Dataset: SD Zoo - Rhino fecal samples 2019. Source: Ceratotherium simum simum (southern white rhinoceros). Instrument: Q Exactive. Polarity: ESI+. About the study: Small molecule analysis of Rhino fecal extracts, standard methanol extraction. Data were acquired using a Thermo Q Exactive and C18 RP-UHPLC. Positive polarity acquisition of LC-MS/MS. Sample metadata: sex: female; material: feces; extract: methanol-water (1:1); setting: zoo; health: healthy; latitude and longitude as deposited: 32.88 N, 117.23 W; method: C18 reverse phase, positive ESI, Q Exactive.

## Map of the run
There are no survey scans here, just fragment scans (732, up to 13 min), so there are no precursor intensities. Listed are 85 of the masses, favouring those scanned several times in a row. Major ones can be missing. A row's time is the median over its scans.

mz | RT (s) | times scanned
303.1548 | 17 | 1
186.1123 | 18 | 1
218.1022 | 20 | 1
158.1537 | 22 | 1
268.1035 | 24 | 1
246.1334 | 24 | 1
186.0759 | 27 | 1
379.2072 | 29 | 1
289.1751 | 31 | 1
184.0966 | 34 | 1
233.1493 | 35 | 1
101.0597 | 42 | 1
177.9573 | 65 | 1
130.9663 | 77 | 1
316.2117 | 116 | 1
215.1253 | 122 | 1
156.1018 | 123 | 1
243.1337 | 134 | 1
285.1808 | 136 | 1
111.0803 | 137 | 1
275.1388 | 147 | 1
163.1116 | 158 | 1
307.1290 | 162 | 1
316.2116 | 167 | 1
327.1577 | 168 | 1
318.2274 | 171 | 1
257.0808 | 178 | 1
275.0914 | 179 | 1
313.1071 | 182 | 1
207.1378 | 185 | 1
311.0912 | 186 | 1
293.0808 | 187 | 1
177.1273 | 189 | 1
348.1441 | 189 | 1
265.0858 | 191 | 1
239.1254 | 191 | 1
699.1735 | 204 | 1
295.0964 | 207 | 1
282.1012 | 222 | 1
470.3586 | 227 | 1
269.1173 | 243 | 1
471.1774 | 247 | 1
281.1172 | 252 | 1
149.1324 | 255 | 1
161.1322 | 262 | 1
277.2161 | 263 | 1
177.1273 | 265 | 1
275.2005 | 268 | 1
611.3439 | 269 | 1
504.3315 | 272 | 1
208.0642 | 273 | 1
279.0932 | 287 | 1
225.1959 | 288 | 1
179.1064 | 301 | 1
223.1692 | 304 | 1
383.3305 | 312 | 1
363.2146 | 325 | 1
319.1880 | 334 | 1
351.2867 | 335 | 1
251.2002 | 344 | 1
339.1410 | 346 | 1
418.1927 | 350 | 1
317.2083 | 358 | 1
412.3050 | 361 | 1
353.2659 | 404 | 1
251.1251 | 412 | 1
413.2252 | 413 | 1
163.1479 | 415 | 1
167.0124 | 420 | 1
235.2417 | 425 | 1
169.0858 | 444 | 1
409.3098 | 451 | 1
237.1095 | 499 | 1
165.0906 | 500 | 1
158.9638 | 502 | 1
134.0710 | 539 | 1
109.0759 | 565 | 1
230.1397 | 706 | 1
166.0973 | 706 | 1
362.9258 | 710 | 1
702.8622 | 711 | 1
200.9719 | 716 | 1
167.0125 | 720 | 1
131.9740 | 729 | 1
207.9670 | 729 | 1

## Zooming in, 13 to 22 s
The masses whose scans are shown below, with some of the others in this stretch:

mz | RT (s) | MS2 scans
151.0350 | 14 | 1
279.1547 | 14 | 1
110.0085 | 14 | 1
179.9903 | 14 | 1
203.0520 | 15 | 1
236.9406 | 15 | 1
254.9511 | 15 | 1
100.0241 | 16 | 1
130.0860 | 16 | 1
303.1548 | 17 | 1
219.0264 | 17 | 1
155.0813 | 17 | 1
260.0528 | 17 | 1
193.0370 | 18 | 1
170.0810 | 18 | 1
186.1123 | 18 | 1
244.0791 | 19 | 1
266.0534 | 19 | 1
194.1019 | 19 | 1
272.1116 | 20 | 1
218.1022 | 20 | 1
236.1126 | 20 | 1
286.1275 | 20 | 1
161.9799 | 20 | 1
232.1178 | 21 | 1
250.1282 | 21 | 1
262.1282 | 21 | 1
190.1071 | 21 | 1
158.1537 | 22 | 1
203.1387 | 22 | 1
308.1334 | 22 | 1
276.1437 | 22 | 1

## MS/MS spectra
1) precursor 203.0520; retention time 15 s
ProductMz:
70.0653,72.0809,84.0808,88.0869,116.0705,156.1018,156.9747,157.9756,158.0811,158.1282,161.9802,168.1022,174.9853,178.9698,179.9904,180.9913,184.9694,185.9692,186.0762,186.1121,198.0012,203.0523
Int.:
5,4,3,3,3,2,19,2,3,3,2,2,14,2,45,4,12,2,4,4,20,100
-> No confident match or formula.

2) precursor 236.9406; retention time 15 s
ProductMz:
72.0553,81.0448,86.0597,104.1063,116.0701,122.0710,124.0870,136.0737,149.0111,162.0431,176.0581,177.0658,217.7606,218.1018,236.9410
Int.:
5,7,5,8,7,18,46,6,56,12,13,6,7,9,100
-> Likely inorganic or metal-containing ion. This scan alone may not settle the call.

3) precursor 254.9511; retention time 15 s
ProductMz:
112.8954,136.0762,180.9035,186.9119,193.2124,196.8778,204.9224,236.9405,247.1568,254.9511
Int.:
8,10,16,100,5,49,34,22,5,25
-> Likely inorganic or metal-containing ion.

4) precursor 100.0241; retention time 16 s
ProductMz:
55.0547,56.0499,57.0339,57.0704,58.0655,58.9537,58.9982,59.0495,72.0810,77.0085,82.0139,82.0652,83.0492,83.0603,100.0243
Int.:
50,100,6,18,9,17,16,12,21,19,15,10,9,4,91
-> Precursor loses H2O to 82.0139.

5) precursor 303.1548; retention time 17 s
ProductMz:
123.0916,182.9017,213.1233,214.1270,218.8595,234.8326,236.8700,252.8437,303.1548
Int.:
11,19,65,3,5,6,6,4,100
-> Ion formula probably C13H23N2O6+. This scan alone may not settle the call.
Fragment ions: m/z 123.0916 C7H11N2+; m/z 213.1233 C10H17N2O3+ (loss of C3H6O3); m/z 303.1548 C13H23N2O6+ (precursor)
Ranked candidates for C13H22N2O6 [M+H]+: Palythinol, COC1=C(NC(C)CO)CC(O)(CO)CC1=NCC(=O)O: 0.10; COC1=C(NCCO)CC(O)(CO)CC1=[N+](C)CC(=O)[O-]: 0.04; something else: 0.86

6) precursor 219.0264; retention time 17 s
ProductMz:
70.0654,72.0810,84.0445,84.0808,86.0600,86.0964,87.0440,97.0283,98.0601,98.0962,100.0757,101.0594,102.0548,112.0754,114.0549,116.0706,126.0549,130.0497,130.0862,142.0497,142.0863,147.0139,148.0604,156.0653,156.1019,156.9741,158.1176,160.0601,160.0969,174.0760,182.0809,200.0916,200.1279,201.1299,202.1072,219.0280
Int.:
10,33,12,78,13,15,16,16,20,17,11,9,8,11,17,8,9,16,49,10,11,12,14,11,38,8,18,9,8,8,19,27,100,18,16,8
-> Small ions: 142.0497 C6H8NO3+, 130.0497 C5H8NO3+, 114.0549 C5H8NO2+, 102.0548 C4H8NO2+, 97.0283 C5H5O2+, 86.0600 C4H8NO+, 84.0445 C4H6NO+, 70.0654 C4H8N+.

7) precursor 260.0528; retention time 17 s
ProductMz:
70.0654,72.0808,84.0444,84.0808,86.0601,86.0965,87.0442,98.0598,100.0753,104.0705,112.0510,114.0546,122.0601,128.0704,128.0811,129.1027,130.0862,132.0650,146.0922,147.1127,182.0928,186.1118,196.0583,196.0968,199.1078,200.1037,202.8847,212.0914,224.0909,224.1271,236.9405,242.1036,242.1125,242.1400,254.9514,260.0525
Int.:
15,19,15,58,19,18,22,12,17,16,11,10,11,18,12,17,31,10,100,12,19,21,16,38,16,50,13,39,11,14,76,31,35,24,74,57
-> Ion formula probably C6H15NO8P+. This spectrum alone may not be enough to confirm it.

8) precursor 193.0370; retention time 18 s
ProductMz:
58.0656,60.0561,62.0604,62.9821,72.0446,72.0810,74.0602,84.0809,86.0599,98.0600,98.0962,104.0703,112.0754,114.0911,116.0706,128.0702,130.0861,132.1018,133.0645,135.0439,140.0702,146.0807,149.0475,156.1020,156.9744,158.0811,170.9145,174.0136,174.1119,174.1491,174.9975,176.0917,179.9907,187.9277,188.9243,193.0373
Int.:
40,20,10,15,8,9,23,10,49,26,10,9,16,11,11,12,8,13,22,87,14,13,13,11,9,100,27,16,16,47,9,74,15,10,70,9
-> Composition C7H10KN2O2+; not identified further. Another ion of the same compound would help confirm this.

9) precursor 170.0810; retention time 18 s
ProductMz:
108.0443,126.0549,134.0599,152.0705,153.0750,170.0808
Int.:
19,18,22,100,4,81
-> Likely pyridoxine, Cc1ncc(CO)c(CO)c1O (C8H11NO3, [M+H]+). Likely class: Pyridines and derivatives.
Fragment ions: m/z 108.0443 C6H6NO+ (loss of C2H6O2); m/z 126.0549 C6H8NO2+ (loss of C2H4O); m/z 134.0599 C8H8NO+ (loss of 2 H2O); m/z 152.0705 C8H10NO2+ (loss of H2O); m/z 170.0808 C8H12NO3+ (precursor)
Ranked candidates for C8H11NO3 [M+H]+: pyridoxine, Cc1ncc(CO)c(CO)c1O: 0.80; something else: 0.20

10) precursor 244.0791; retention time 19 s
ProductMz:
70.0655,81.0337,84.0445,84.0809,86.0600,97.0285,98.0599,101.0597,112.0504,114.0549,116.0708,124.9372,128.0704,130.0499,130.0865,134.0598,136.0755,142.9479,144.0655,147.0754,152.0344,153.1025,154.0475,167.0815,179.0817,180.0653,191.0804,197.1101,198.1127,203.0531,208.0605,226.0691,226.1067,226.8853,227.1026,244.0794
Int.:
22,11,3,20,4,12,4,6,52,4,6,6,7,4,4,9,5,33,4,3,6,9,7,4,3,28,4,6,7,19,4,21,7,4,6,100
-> C8H15NNaO6+; most likely C8H15NO6 as [M+Na]+. No structure assigned. This scan alone may not settle the call.
Fragment ions: m/z 70.0655 C4H8N+; m/z 81.0337 C5H5O+; m/z 84.0445 C4H6NO+; m/z 84.0809 C5H10N+; m/z 86.0600 C4H8NO+; m/z 97.0285 C5H5O2+; m/z 98.0599 C5H8NO+; m/z 101.0597 C5H9O2+; m/z 116.0708 C5H10NO2+; m/z 128.0704 C6H10NO2+; m/z 130.0499 C5H8NO3+; m/z 130.0865 C6H12NO2+; m/z 134.0598 C8H8NO+; m/z 144.0655 C6H10NO3+; m/z 152.0344 C7H6NO3+; m/z 154.0475 C5H9NNaO3+ (loss of C3H6O3); m/z 203.0531 C6H12NaO6+ (loss of C2H3N); m/z 226.0691 C8H13NNaO5+ (loss of H2O); m/z 244.0794 C8H15NNaO6+ (precursor)

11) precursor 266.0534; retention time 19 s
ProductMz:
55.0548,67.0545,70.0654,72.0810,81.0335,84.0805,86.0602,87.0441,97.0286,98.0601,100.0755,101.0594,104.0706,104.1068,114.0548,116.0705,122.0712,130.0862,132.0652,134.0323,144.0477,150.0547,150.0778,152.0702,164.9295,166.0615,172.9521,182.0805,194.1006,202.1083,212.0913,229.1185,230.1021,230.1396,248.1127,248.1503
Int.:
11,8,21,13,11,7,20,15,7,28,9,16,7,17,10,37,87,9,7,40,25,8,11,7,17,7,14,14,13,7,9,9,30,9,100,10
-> Ion formula probably C9H13KN3O4+. This scan alone may not settle the call.
Fragment ions: m/z 55.0548 C4H7+; m/z 67.0545 C5H7+; m/z 70.0654 C4H8N+; m/z 72.0810 C4H10N+; m/z 81.0335 C5H5O+; m/z 84.0805 C5H10N+; m/z 86.0602 C4H8NO+; m/z 87.0441 C4H7O2+; m/z 97.0286 C5H5O2+; m/z 98.0601 C5H8NO+; m/z 100.0755 C5H10NO+; m/z 101.0594 C5H9O2+; m/z 104.0706 C4H10NO2+; m/z 114.0548 C5H8NO2+; m/z 116.0705 C5H10NO2+; m/z 122.0712 C6H8N3+; m/z 130.0862 C6H12NO2+; m/z 132.0652 C5H10NO3+; m/z 150.0547 C8H8NO2+; m/z 150.0778 C8H10N2O+•; m/z 152.0702 C8H10NO2+; m/z 166.0615 C7H8N3O2+ (loss of C2H5KO2); m/z 182.0805 C9H12NO3+ (loss of HKN2O)

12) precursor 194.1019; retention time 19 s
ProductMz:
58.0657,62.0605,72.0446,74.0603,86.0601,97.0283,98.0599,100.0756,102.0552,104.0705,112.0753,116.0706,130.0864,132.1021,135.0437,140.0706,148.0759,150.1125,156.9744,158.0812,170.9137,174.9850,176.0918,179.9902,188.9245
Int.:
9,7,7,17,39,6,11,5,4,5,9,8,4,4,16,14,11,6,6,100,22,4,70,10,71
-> Precursor loses H2O to 176.0918, 2 H2O to 158.0812, 3 H2O to 140.0706. Small ions: 150.1125 C6H16NO3+, 116.0706 C5H10NO2+, 104.0705 C4H10NO2+, 100.0756 C5H10NO+, 86.0601 C4H8NO+, 74.0603 C3H8NO+, 72.0446 C3H6NO+, 62.0605 C2H8NO+.

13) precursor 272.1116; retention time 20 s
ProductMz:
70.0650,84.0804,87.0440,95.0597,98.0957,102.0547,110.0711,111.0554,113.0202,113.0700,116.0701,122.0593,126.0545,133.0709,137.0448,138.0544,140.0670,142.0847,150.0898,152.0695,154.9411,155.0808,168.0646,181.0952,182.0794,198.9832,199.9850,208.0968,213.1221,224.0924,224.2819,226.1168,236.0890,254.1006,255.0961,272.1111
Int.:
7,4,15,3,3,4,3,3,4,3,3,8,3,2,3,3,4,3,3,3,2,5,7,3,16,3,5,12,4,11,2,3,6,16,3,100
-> Precursor loses H2O to 254.1006, CH2O2 + H2O to 208.0968, C6H10O4 to 126.0545. Small ions: 126.0545 C6H8NO2+, 116.0701 C5H10NO2+, 111.0554 C5H7N2O+, 110.0711 C5H8N3+, 102.0547 C4H8NO2+, 87.0440 C4H7O2+, 84.0804 C5H10N+, 70.0650 C4H8N+. Commonly read as 110.0711 (histidine immonium), 84.0804 (lysine or pipecolate immonium), 70.0650 (proline immonium), though other structures fit. Ranked ion formulas (unconfirmed): C11H15N5NaO2+ 0.11.

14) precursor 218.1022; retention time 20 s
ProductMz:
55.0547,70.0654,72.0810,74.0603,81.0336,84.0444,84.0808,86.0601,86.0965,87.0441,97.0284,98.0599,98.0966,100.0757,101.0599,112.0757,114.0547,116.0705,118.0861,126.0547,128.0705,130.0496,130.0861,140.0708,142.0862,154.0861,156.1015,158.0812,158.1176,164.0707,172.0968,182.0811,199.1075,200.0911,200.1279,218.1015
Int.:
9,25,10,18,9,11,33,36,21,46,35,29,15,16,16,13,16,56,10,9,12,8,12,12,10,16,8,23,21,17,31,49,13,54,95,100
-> Composition C9H16NO5+; not identified further.
Fragment ions: m/z 55.0547 C4H7+; m/z 70.0654 C4H8N+; m/z 72.0810 C4H10N+; m/z 74.0603 C3H8NO+; m/z 81.0336 C5H5O+; m/z 84.0444 C4H6NO+; m/z 84.0808 C5H10N+; m/z 86.0601 C4H8NO+; m/z 86.0965 C5H12N+; m/z 87.0441 C4H7O2+; m/z 97.0284 C5H5O2+; m/z 98.0599 C5H8NO+; m/z 98.0966 C6H12N+; m/z 100.0757 C5H10NO+; m/z 101.0599 C5H9O2+; m/z 112.0757 C6H10NO+; m/z 114.0547 C5H8NO2+; m/z 116.0705 C5H10NO2+; m/z 118.0861 C5H12NO2+; m/z 126.0547 C6H8NO2+ (loss of C3H8O3); m/z 128.0705 C6H10NO2+ (loss of C3H6O3); m/z 130.0496 C5H8NO3+ (loss of C4H8O2); m/z 130.0861 C6H12NO2+ (loss of C3H4O3); m/z 140.0708 C7H10NO2+ (loss of C2H6O3); m/z 142.0862 C7H12NO2+ (loss of C2H4O3); m/z 154.0861 C8H12NO2+ (loss of CH2O2 + H2O); m/z 156.1015 C8H14NO2+ (loss of CH2O3); m/z 158.0812 C7H12NO3+ (loss of C2H4O2); m/z 164.0707 C9H10NO2+ (loss of 3 H2O); m/z 172.0968 C8H14NO3+ (loss of CH2O2); m/z 182.0811 C9H12NO3+ (loss of 2 H2O); m/z 200.0911 C9H14NO4+ (loss of H2O); m/z 218.1015 C9H16NO5+ (precursor)

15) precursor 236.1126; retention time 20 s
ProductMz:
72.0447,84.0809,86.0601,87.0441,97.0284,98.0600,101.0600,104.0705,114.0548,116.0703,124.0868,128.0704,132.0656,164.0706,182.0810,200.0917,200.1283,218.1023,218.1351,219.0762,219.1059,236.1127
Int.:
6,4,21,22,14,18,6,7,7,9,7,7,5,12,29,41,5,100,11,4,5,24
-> C9H18NO6+; most likely C9H17NO6 as [M+H]+. No structure assigned. Likely class: Carboxylic acids and derivatives.
Fragment ions: m/z 72.0447 C3H6NO+; m/z 84.0809 C5H10N+; m/z 86.0601 C4H8NO+; m/z 87.0441 C4H7O2+; m/z 97.0284 C5H5O2+; m/z 98.0600 C5H8NO+; m/z 101.0600 C5H9O2+; m/z 104.0705 C4H10NO2+; m/z 114.0548 C5H8NO2+; m/z 116.0703 C5H10NO2+; m/z 128.0704 C6H10NO2+; m/z 132.0656 C5H10NO3+; m/z 164.0706 C9H10NO2+; m/z 182.0810 C9H12NO3+ (loss of 3 H2O); m/z 200.0917 C9H14NO4+ (loss of 2 H2O); m/z 218.1023 C9H16NO5+ (loss of H2O); m/z 236.1127 C9H18NO6+ (precursor)

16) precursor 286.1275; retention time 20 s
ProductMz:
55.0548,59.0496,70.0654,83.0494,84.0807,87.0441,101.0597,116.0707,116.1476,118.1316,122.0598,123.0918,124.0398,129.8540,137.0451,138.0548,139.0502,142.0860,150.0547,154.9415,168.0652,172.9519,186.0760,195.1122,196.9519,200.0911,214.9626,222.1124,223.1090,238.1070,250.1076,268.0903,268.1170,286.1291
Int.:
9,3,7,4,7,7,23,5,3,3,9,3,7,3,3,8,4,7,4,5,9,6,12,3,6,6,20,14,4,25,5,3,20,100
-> Ion formula probably C13H20NO6+.
Fragment ions: m/z 55.0548 C4H7+; m/z 59.0496 C3H7O+; m/z 70.0654 C4H8N+; m/z 83.0494 C5H7O+; m/z 84.0807 C5H10N+; m/z 87.0441 C4H7O2+; m/z 101.0597 C5H9O2+; m/z 116.0707 C5H10NO2+; m/z 122.0598 C7H8NO+; m/z 124.0398 C6H6NO2+; m/z 137.0451 C4H9O5+; m/z 138.0548 C7H8NO2+; m/z 142.0860 C7H12NO2+; m/z 150.0547 C8H8NO2+; m/z 168.0652 C8H10NO3+; m/z 186.0760 C8H12NO4+; m/z 200.0911 C9H14NO4+ (loss of C4H6O2); m/z 222.1124 C12H16NO3+ (loss of CH2O2 + H2O); m/z 238.1070 C12H16NO4+ (loss of CH4O2); m/z 250.1076 C13H16NO4+ (loss of 2 H2O); m/z 268.1170 C13H18NO5+ (loss of H2O); m/z 286.1291 C13H20NO6+ (precursor)

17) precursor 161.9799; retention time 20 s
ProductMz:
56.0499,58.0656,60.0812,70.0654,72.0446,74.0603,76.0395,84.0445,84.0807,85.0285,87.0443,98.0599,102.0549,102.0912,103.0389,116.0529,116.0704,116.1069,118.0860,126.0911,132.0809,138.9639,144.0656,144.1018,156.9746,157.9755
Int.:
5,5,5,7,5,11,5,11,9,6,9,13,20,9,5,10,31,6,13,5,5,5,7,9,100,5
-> Unassigned.

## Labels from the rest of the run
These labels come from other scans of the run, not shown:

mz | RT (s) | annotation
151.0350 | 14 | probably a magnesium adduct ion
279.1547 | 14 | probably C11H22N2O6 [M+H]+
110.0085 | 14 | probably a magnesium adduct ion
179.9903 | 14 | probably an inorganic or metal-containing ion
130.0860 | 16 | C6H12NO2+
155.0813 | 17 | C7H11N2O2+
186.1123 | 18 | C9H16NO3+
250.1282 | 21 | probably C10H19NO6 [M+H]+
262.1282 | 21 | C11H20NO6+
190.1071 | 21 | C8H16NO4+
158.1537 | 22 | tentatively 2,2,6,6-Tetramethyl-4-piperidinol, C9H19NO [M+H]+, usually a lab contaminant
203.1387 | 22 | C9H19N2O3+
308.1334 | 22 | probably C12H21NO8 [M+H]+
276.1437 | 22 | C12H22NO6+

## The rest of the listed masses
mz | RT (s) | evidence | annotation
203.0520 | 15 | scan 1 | unlabelled
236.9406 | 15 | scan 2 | probably an inorganic or metal-containing ion
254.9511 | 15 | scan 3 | probably an inorganic or metal-containing ion
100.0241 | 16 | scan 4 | unlabelled
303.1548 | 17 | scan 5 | tentatively C13H23N2O6+
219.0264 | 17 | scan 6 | unlabelled
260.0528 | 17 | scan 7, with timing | tentatively C6H15NO8P+, though it may just be [M+K]+ of the molecule that gives 244.0791 (C8H15NO6)
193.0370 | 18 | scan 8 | probably C7H10KN2O2+
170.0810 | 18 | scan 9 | likely pyridoxine, C8H11NO3 [M+H]+
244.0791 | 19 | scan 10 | probably C8H15NO6 [M+Na]+
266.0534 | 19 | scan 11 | tentatively C9H13KN3O4+
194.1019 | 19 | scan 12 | unlabelled
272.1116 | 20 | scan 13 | unlabelled
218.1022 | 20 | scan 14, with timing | probably [M+H-H2O]+ of the molecule that gives 236.1126 (C9H17NO6)
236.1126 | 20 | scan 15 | probably C9H17NO6 [M+H]+
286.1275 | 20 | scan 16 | tentatively C13H20NO6+
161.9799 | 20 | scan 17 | unlabelled
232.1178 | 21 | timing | probably [M+H-H2O]+ of the molecule that gives 250.1282 (C10H19NO6)

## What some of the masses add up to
- At 20 s, 2 masses probably come from one molecule, C9H17NO6: 236.1126 [M+H]+ and 218.1022 [M+H-H2O]+.
- At 21 s, 2 masses probably come from one molecule, C10H19NO6: 250.1282 [M+H]+ and 232.1178 [M+H-H2O]+.